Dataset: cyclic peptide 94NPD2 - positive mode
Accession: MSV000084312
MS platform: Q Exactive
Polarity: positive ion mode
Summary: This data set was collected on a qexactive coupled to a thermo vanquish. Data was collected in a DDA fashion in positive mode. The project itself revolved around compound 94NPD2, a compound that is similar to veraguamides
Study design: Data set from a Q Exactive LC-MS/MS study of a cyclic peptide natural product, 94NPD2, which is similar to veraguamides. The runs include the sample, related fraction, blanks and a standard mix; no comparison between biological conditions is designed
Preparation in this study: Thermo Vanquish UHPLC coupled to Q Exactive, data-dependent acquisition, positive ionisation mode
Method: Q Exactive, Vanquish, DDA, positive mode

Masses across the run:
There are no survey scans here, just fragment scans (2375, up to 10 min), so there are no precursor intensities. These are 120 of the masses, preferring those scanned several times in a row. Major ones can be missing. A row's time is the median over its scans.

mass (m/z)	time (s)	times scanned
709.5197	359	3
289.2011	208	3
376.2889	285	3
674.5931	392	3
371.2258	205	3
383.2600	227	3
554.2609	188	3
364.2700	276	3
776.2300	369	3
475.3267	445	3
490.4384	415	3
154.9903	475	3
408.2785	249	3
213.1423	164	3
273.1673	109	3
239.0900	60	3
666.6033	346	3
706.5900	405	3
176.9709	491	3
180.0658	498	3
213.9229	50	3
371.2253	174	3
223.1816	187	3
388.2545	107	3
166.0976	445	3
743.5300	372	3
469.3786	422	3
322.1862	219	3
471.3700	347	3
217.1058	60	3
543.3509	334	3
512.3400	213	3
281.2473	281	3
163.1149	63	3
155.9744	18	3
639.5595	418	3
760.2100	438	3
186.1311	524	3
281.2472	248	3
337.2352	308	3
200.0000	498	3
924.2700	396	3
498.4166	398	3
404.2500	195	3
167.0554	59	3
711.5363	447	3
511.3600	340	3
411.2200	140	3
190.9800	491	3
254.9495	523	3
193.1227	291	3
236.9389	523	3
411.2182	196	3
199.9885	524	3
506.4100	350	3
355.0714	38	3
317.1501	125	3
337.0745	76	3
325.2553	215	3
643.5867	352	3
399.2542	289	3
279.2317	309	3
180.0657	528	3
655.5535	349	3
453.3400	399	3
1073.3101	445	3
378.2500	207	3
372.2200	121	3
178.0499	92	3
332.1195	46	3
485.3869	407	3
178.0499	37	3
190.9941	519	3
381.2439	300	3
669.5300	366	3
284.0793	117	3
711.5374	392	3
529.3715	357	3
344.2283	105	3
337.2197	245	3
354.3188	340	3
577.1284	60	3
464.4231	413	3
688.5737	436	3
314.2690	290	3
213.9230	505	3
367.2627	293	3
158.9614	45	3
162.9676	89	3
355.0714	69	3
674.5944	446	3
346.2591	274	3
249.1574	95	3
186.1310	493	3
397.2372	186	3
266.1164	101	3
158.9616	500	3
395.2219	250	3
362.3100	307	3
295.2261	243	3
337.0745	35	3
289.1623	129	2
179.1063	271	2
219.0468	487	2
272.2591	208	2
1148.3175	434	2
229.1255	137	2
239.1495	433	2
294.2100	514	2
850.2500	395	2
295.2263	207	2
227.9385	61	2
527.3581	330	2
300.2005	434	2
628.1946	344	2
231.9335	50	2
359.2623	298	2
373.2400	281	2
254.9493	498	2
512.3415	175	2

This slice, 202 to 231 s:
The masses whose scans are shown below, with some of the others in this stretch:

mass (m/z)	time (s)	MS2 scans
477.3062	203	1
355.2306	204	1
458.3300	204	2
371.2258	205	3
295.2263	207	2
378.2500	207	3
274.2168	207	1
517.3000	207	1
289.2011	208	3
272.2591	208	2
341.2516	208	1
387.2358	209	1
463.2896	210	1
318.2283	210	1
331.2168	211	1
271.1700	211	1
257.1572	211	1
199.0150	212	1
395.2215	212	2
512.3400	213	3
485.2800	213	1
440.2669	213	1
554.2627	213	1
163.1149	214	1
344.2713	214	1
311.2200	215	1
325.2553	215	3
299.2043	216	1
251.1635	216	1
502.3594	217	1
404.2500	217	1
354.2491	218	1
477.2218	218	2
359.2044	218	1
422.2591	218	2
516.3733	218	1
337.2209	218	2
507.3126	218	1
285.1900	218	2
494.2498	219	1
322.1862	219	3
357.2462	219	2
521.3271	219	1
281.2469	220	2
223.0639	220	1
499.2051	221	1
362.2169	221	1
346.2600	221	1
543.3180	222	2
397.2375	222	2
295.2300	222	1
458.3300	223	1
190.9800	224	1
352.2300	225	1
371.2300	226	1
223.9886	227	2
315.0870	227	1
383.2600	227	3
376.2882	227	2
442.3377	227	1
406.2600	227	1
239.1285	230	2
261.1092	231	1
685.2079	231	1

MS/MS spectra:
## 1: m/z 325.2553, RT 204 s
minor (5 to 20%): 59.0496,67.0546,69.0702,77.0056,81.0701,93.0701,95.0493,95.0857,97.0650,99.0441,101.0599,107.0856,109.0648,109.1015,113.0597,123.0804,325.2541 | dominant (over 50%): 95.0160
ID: By mass alone: 109.1015 C8H13+, 107.0856 C8H11+, 95.0857 C7H11+, 93.0701 C7H9+, 81.0701 C6H9+, 69.0702 C5H9+, 67.0546 C5H7+, 59.0496 C3H7O+.

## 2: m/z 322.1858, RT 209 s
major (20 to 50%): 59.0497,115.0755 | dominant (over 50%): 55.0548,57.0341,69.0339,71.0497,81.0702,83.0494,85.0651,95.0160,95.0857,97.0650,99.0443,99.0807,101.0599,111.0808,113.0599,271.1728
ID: Ion C14H28NO7+, likely [M+NH4]+ of C14H24O7; structure open. This scan alone may not settle the call. Confidence 0.71.
Fragment ions: m/z 55.0548 C4H7+ | m/z 57.0341 C3H5O+ | m/z 59.0497 C3H7O+ | m/z 69.0339 C4H5O+ | m/z 71.0497 C4H7O+ | m/z 81.0702 C6H9+ | m/z 83.0494 C5H7O+ | m/z 85.0651 C5H9O+ | m/z 95.0857 C7H11+ | m/z 97.0650 C6H9O+ | m/z 99.0443 C5H7O2+ | m/z 99.0807 C6H11O+ | m/z 101.0599 C5H9O2+ | m/z 111.0808 C7H11O+ | m/z 113.0599 C6H9O2+ | m/z 115.0755 C6H11O2+

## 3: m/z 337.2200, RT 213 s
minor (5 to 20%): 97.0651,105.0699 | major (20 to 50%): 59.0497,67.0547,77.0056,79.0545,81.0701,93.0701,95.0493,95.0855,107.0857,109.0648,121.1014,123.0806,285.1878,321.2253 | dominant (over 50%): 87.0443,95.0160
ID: The ion is best explained as C20H33O2S+.
Fragment ions: m/z 59.0497 C3H7O+ | m/z 67.0547 C5H7+ | m/z 77.0056 C2H5OS+ | m/z 79.0545 C6H7+ | m/z 81.0701 C6H9+ | m/z 87.0443 C4H7O2+ | m/z 93.0701 C7H9+ | m/z 95.0160 C2H7O2S+ | m/z 95.0493 C6H7O+ | m/z 95.0855 C7H11+ | m/z 97.0651 C6H9O+ | m/z 105.0699 C8H9+ | m/z 107.0857 C8H11+ | m/z 109.0648 C7H9O+ | m/z 121.1014 C9H13+ | m/z 123.0806 C8H11O+ | m/z 285.1878 C16H29O2S+ loss of C4H4

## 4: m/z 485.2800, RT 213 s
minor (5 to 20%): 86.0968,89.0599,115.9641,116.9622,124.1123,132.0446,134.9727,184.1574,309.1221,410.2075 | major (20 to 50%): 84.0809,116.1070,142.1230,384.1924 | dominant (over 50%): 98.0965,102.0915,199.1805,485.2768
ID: By mass alone: 142.1230 C8H16NO+, 124.1123 C8H14N+, 98.0965 C6H12N+, 89.0599 C4H9O2+, 86.0968 C5H12N+, 84.0809 C5H10N+. Often a marker: 89.0599 (polyethylene glycol unit), 84.0809 (lysine or pipecolate immonium); isomers are possible.

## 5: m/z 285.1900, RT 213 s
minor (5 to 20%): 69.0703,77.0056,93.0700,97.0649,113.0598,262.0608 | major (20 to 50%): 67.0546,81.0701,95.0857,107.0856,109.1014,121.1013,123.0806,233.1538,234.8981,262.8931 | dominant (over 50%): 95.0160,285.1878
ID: By mass alone: 121.1013 C9H13+, 109.1014 C8H13+, 107.0856 C8H11+, 95.0857 C7H11+, 93.0700 C7H9+, 81.0701 C6H9+, 69.0703 C5H9+, 67.0546 C5H7+.

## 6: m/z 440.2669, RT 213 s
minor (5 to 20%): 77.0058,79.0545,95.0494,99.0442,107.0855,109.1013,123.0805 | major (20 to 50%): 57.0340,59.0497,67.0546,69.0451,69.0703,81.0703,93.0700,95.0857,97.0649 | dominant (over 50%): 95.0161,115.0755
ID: Ranked ion formulas (unconfirmed): C20H42NO7S+, score 0.14. By mass alone: 109.1013 C8H13+, 107.0855 C8H11+, 95.0857 C7H11+, 95.0494 C6H7O+, 93.0700 C7H9+, 81.0703 C6H9+, 79.0545 C6H7+, 69.0703 C5H9+, 69.0451 C3H5N2+, 67.0546 C5H7+, 59.0497 C3H7O+, 57.0340 C3H5O+.

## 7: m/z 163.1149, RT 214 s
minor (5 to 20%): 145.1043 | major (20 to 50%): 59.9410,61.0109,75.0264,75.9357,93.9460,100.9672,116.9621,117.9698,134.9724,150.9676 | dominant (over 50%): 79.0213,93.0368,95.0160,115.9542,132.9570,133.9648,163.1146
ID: Ion C8H19OS+, likely [M+H]+ of C8H18OS; structure open. Much of the strong signal is not assigned to this ion.

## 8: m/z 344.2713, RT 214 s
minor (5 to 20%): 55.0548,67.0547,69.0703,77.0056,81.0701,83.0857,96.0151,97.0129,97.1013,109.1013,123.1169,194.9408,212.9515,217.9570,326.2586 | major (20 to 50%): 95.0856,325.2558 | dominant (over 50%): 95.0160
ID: By mass alone: 123.1169 C9H15+, 109.1013 C8H13+, 97.1013 C7H13+, 95.0856 C7H11+, 83.0857 C6H11+, 81.0701 C6H9+, 69.0703 C5H9+, 67.0547 C5H7+, 55.0548 C4H7+.

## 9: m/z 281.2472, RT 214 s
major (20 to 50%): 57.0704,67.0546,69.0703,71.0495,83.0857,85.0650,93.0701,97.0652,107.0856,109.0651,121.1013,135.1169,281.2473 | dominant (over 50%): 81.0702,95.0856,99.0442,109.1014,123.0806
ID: The ion is C18H33O2+. Confidence 1.00.
Fragment ions: m/z 57.0704 C4H9+ | m/z 67.0546 C5H7+ | m/z 69.0703 C5H9+ | m/z 71.0495 C4H7O+ | m/z 81.0702 C6H9+ | m/z 83.0857 C6H11+ | m/z 85.0650 C5H9O+ | m/z 93.0701 C7H9+ | m/z 95.0856 C7H11+ | m/z 97.0652 C6H9O+ | m/z 99.0442 C5H7O2+ | m/z 107.0856 C8H11+ | m/z 109.0651 C7H9O+ | m/z 109.1014 C8H13+ | m/z 121.1013 C9H13+ | m/z 123.0806 C8H11O+ | m/z 135.1169 C10H15+ | m/z 281.2473 precursor

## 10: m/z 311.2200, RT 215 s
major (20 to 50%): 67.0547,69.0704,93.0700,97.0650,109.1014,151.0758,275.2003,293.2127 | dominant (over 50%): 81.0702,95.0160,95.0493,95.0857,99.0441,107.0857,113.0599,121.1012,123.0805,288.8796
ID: The ion is C18H31O4+. Confidence 1.00.
Fragment ions: m/z 67.0547 C5H7+ | m/z 69.0704 C5H9+ | m/z 81.0702 C6H9+ | m/z 93.0700 C7H9+ | m/z 95.0493 C6H7O+ | m/z 95.0857 C7H11+ | m/z 97.0650 C6H9O+ | m/z 99.0441 C5H7O2+ | m/z 107.0857 C8H11+ | m/z 109.1014 C8H13+ | m/z 113.0599 C6H9O2+ | m/z 121.1012 C9H13+ | m/z 123.0805 C8H11O+ | m/z 151.0758 C9H11O2+ | m/z 275.2003 C18H27O2+ loss of 2 H2O | m/z 293.2127 C18H29O3+ loss of H2O
Candidates for C18H30O4 [M+H]+, with the chance of each: Sterebin A, CC(=O)C=CC1C(C)(O)C(O)C(O)C2C(C)(C)CCCC21C 24% | none of these 76%

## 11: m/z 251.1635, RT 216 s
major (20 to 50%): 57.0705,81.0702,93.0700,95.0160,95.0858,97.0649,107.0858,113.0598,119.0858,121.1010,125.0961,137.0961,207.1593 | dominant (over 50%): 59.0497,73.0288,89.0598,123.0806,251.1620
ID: Ranked ion formulas (unconfirmed): C15H23O3+, score 0.48. By mass alone: 121.1010 C9H13+, 119.0858 C9H11+, 107.0858 C8H11+, 95.0858 C7H11+, 93.0700 C7H9+, 89.0598 C4H9O2+, 81.0702 C6H9+, 73.0288 C3H5O2+, 59.0497 C3H7O+, 57.0705 C4H9+. Often a marker: 89.0598 (polyethylene glycol unit); isomers are possible.

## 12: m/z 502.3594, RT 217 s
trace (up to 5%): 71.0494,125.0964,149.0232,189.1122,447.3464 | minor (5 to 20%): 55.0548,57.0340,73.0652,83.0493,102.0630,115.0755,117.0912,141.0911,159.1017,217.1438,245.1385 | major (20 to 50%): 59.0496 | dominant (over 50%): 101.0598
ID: Best ion formula, uncertain: C23H52NO10+. Confidence 0.72.
Fragment ions: m/z 55.0548 C4H7+ | m/z 57.0340 C3H5O+ | m/z 59.0496 C3H7O+ | m/z 71.0494 C4H7O+ | m/z 73.0652 C4H9O+ | m/z 83.0493 C5H7O+ | m/z 101.0598 C5H9O2+ | m/z 115.0755 C6H11O2+ | m/z 117.0912 C6H13O2+ | m/z 125.0964 C8H13O+ | m/z 141.0911 C8H13O2+ | m/z 149.0232 C8H5O3+ | m/z 159.1017 C8H15O3+ | m/z 217.1438 C11H21O4+ | m/z 245.1385 C12H21O5+

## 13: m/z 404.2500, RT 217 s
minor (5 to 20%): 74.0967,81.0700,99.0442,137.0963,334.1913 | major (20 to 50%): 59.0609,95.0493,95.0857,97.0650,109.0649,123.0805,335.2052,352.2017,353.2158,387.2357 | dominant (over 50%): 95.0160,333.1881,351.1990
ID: By mass alone: 95.0857 C7H11+, 81.0700 C6H9+, 74.0967 C4H12N+, 59.0609 C2H7N2+.

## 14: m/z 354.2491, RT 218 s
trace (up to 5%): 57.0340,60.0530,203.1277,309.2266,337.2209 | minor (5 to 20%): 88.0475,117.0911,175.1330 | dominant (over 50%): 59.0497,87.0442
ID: Ion C16H36NO7+, likely [M+NH4]+ of C16H32O7; structure open. Confidence 0.98.
Fragment ions: m/z 59.0497 C3H7O+ | m/z 87.0442 C4H7O2+ | m/z 117.0911 C6H13O2+ | m/z 175.1330 C9H19O3+ | m/z 337.2209 C16H33O7+ loss of NH3
Candidates for C16H32O7 [M+NH4]+, with the chance of each: CC(O)COC(C)COC(C)COC(C)COC(C)COC=O (in silico) 11% | CC(COC(C)COC(C)COC(C)COC(C)CO)OC=O (in silico) 5% | none of these 84%

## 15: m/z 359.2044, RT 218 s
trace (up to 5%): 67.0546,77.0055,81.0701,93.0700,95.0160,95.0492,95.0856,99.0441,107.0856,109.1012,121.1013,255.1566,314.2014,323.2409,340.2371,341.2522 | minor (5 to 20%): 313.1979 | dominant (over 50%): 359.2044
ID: Elutes with scan 14, and the two masses fit one molecule, C16H32O7, as [M+NH4]+ there and [M+Na]+ here. The ion is then C16H32NaO7+.
Fragment ions: m/z 67.0546 C5H7+ | m/z 81.0701 C6H9+ | m/z 93.0700 C7H9+ | m/z 95.0492 C6H7O+ | m/z 95.0856 C7H11+ | m/z 99.0441 C5H7O2+ | m/z 107.0856 C8H11+ | m/z 109.1012 C8H13+ | m/z 121.1013 C9H13+ | m/z 255.1566 C12H24NaO4+ | m/z 313.1979 C15H30NaO5+ loss of CH2O2 | m/z 359.2044 precursor

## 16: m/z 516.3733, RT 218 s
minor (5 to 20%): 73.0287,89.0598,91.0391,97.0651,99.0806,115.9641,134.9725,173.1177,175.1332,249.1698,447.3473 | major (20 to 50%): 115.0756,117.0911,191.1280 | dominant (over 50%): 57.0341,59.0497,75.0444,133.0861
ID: Ion C24H54NO10+, likely [M+NH4]+ of C24H50O10; structure open. Confidence 0.85.
Fragment ions: m/z 57.0341 C3H5O+ | m/z 59.0497 C3H7O+ | m/z 73.0287 C3H5O2+ | m/z 75.0444 C3H7O2+ | m/z 89.0598 C4H9O2+ | m/z 91.0391 C3H7O3+ | m/z 97.0651 C6H9O+ | m/z 99.0806 C6H11O+ | m/z 115.0756 C6H11O2+ | m/z 117.0911 C6H13O2+ | m/z 133.0861 C6H13O3+ | m/z 173.1177 C9H17O3+ | m/z 175.1332 C9H19O3+ | m/z 191.1280 C9H19O4+ | m/z 249.1698 C12H25O5+

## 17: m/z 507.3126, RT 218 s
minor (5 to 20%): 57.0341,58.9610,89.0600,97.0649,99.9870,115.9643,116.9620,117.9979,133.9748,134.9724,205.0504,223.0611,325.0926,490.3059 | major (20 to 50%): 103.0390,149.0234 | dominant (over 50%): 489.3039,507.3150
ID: Best ion formula, uncertain: C23H48NaO10+. This ion alone may not settle the call.

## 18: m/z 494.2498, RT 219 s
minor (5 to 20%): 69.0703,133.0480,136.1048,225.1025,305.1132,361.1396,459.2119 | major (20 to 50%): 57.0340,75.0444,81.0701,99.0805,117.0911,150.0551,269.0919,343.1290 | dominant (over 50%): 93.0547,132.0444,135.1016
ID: Ranked ion formulas (unconfirmed): C24H36N3O8+, score 0.50; C25H40N3O3S2+, score 0.08. Mass differences fit H2O + NH3 to 459.2119. By mass alone: 135.1016 C6H15O3+, 93.0547 C3H9O3+, 81.0701 C6H9+, 75.0444 C3H7O2+, 69.0703 C5H9+, 57.0340 C3H5O+.

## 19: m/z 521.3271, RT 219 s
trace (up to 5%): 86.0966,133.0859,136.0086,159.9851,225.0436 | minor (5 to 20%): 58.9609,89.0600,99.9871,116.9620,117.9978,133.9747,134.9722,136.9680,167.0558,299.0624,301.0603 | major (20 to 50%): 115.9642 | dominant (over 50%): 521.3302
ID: Appears at about the same time as scan 16, and the two masses fit one molecule, C24H50O10, as [M+NH4]+ there and [M+Na]+ here. Without that clue: By mass alone: 89.0600 C4H9O2+, 86.0966 C5H12N+. Often a marker: 89.0600 (polyethylene glycol unit); isomers are possible.

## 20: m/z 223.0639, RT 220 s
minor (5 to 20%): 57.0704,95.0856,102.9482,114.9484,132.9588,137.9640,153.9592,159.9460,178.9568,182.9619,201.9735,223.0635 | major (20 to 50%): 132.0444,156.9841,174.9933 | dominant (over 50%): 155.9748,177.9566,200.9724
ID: By mass alone: 95.0856 C7H11+, 57.0704 C4H9+.

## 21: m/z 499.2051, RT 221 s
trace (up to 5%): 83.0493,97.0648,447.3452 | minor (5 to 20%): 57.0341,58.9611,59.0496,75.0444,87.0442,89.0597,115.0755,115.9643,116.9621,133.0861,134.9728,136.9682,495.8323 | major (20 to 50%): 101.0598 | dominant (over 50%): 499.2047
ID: By mass alone: 89.0597 C4H9O2+, 87.0442 C4H7O2+, 75.0444 C3H7O2+, 59.0496 C3H7O+, 57.0341 C3H5O+. Often a marker: 89.0597 (polyethylene glycol unit); isomers are possible.

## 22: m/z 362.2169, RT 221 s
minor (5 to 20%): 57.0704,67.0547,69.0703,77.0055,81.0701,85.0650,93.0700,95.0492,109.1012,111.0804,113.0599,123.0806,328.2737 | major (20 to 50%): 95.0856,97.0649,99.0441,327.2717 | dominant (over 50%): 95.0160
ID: By mass alone: 109.1012 C8H13+, 95.0856 C7H11+, 93.0700 C7H9+, 81.0701 C6H9+, 69.0703 C5H9+, 67.0547 C5H7+, 57.0704 C4H9+.

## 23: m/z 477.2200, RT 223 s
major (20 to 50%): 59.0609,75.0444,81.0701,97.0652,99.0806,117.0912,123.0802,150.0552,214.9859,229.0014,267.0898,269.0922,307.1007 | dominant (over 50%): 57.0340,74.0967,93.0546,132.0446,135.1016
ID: By mass alone: 135.1016 C6H15O3+, 97.0652 C6H9O+, 93.0546 C3H9O3+, 81.0701 C6H9+, 75.0444 C3H7O2+, 74.0967 C4H12N+, 59.0609 C2H7N2+, 57.0340 C3H5O+.

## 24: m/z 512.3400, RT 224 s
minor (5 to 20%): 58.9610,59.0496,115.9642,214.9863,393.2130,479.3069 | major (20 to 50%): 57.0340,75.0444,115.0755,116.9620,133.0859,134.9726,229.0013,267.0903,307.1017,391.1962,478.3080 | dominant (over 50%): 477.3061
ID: By mass alone: 75.0444 C3H7O2+, 59.0496 C3H7O+, 57.0340 C3H5O+.

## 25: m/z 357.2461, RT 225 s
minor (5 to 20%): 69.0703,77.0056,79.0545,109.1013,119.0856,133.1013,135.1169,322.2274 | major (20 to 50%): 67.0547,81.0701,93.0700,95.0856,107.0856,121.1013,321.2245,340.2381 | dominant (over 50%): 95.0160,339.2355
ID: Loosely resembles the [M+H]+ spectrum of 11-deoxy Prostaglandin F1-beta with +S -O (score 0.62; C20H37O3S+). Ranked ion formulas (unconfirmed): C20H37O3S+, score 0.75. Assuming C20H37O3S+: peaks explained: 339.2355 C20H35O2S+, 321.2245 C20H33OS+, 135.1169 C10H15+, 133.1013 C10H13+, 121.1013 C9H13+, 119.0856 C9H11+, 109.1013 C8H13+, 107.0856 C8H11+, 95.0856 C7H11+, 95.0160 C2H7O2S+, 93.0700 C7H9+, 81.0701 C6H9+, 79.0545 C6H7+, 77.0056 C2H5OS+, 69.0703 C5H9+, 67.0547 C5H7+. Mass differences fit H2O to 339.2355, 2 H2O to 321.2245.

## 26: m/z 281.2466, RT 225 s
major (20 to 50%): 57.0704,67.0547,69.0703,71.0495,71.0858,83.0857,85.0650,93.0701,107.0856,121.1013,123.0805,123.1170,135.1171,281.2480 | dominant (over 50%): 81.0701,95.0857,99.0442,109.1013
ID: The ion is C18H33O2+. Confidence 1.00.
Fragment ions: m/z 57.0704 C4H9+ | m/z 67.0547 C5H7+ | m/z 69.0703 C5H9+ | m/z 71.0495 C4H7O+ | m/z 71.0858 C5H11+ | m/z 81.0701 C6H9+ | m/z 83.0857 C6H11+ | m/z 85.0650 C5H9O+ | m/z 93.0701 C7H9+ | m/z 95.0857 C7H11+ | m/z 99.0442 C5H7O2+ | m/z 107.0856 C8H11+ | m/z 109.1013 C8H13+ | m/z 121.1013 C9H13+ | m/z 123.0805 C8H11O+ | m/z 123.1170 C9H15+ | m/z 135.1171 C10H15+ | m/z 281.2480 precursor

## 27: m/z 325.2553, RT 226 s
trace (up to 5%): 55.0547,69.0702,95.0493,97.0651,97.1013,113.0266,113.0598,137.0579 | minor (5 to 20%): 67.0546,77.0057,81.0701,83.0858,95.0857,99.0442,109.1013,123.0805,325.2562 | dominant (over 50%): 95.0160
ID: Best ion formula, uncertain: C20H37OS+. This ion alone may not settle the call. Much of the strong signal is not assigned to this ion.

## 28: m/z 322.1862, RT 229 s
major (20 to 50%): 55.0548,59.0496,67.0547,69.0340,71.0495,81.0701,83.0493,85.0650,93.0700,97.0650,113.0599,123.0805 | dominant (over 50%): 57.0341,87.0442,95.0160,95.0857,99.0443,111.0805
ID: Ion C14H28NO7+, likely [M+NH4]+ of C14H24O7; structure open. Confidence 0.74.
Fragment ions: m/z 55.0548 C4H7+ | m/z 57.0341 C3H5O+ | m/z 59.0496 C3H7O+ | m/z 67.0547 C5H7+ | m/z 69.0340 C4H5O+ | m/z 71.0495 C4H7O+ | m/z 81.0701 C6H9+ | m/z 83.0493 C5H7O+ | m/z 85.0650 C5H9O+ | m/z 87.0442 C4H7O2+ | m/z 93.0700 C7H9+ | m/z 95.0857 C7H11+ | m/z 97.0650 C6H9O+ | m/z 99.0443 C5H7O2+ | m/z 111.0805 C7H11O+ | m/z 113.0599 C6H9O2+ | m/z 123.0805 C8H11O+

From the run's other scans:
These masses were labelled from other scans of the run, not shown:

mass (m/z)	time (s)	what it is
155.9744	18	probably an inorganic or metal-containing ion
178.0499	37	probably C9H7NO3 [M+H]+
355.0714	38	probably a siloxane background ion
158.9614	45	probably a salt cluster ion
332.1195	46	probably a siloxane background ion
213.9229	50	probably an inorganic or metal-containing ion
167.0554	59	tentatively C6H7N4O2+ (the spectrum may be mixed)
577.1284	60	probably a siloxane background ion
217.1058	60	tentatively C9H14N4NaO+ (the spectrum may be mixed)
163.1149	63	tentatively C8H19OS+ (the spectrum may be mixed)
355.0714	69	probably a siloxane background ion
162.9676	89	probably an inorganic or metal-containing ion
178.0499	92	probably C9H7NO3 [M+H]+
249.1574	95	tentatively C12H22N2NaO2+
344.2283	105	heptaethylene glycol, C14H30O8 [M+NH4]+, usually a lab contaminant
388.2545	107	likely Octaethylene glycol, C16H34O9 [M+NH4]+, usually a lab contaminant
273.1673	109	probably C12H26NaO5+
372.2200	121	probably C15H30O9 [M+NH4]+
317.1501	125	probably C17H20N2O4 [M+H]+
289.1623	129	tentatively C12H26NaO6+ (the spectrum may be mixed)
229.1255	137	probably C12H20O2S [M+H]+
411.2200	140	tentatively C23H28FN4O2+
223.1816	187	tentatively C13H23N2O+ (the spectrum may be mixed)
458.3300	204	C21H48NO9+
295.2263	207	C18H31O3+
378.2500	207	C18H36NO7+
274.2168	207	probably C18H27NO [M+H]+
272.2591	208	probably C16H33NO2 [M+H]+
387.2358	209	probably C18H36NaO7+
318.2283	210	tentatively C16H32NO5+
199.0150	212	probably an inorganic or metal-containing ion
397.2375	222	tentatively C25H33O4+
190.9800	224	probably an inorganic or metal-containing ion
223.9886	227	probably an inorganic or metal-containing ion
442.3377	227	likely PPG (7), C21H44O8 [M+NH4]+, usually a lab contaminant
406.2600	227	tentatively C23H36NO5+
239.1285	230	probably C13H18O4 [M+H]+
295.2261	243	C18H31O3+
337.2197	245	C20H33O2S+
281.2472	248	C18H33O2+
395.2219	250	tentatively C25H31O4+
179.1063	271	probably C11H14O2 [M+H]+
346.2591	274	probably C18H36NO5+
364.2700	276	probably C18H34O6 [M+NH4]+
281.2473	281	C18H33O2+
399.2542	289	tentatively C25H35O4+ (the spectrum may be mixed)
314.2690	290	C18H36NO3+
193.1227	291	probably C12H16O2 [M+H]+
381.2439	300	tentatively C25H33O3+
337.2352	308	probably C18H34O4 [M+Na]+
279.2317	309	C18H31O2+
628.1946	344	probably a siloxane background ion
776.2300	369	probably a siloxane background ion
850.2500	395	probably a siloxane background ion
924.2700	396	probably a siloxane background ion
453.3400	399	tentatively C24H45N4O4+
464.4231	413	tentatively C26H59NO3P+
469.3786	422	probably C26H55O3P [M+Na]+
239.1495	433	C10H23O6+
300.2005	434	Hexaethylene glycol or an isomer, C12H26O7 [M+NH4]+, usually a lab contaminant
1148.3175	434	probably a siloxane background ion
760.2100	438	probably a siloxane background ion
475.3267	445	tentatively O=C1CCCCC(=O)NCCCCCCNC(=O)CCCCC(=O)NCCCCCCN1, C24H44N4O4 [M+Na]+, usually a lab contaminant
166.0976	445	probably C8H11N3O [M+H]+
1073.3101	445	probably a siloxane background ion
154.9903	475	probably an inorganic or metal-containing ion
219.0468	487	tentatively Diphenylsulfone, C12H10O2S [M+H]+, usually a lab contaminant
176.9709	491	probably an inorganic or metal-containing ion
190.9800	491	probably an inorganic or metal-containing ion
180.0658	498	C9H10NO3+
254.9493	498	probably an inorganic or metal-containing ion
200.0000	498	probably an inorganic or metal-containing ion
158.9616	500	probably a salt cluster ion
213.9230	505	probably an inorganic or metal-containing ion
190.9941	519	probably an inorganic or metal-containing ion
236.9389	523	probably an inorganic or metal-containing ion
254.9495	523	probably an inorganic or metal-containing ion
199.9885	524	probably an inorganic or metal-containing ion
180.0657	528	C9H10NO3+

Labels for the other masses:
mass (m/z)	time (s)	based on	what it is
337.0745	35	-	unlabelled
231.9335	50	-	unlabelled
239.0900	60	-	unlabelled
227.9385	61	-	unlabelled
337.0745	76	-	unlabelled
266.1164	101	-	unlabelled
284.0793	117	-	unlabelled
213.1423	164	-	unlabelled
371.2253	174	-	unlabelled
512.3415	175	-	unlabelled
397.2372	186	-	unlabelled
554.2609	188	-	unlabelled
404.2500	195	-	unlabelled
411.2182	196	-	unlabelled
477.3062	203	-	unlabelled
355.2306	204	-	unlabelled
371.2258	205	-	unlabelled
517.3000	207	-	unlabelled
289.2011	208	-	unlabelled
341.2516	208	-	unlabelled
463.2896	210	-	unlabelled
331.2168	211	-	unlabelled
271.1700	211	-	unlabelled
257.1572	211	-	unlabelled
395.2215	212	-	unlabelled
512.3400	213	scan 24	unlabelled
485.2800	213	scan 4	unlabelled
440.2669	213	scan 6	unlabelled
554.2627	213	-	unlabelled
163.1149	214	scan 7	probably C8H18OS [M+H]+ (the spectrum may be mixed)
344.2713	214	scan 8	unlabelled
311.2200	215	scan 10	C18H31O4+
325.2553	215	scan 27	tentatively C20H37OS+ (the spectrum may be mixed)
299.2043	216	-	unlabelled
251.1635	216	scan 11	unlabelled
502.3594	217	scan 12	tentatively C23H52NO10+
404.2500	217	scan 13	unlabelled
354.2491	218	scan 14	probably C16H32O7 [M+NH4]+
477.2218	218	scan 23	unlabelled
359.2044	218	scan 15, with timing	probably [M+Na]+ of the molecule that gives 354.2491 (C16H32O7)
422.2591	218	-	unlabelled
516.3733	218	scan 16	probably C24H50O10 [M+NH4]+
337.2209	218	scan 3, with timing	C20H33O2S+, though it may just be [M+H]+ of the molecule that gives 354.2491 (C16H32O7)
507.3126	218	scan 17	tentatively C23H48NaO10+
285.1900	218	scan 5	unlabelled
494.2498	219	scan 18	unlabelled
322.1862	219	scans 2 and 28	probably C14H24O7 [M+NH4]+
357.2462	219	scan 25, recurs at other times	unlabelled (perhaps background, or a peak's tail)
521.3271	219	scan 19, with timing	probably [M+Na]+ of the molecule that gives 516.3733 (C24H50O10)
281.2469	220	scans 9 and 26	C18H33O2+
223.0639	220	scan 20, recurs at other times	unlabelled (perhaps background, or a peak's tail)
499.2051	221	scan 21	unlabelled
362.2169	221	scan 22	unlabelled
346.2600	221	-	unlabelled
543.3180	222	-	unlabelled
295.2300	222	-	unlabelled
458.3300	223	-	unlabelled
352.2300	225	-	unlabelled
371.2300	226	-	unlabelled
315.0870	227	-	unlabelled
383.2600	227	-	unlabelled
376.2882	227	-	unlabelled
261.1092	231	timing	probably [M+Na]+ of the molecule that gives 239.1285 (C13H18O4)
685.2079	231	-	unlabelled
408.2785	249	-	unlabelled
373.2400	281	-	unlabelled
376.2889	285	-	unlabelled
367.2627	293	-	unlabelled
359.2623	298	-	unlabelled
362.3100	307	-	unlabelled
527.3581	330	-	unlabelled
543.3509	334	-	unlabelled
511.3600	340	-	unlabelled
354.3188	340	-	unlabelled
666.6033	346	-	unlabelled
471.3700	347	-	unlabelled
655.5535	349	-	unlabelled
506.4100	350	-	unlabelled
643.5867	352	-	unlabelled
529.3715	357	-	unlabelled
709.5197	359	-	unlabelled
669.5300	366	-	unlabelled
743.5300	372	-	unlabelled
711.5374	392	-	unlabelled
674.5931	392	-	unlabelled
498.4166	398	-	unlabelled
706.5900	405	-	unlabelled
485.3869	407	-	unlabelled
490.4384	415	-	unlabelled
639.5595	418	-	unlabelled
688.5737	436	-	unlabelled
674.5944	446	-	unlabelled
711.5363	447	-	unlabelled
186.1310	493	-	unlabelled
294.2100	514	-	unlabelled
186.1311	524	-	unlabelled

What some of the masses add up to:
- At 218 s, 2 masses probably come from one molecule, C16H32O7: 354.2491 [M+NH4]+ and 359.2044 [M+Na]+.
- At 218 s, 2 masses probably come from one molecule, C24H50O10: 516.3733 [M+NH4]+ and 521.3271 [M+Na]+.
- At 230 s, 2 masses probably come from one molecule, C13H18O4: 239.1285 [M+H]+ and 261.1092 [M+Na]+.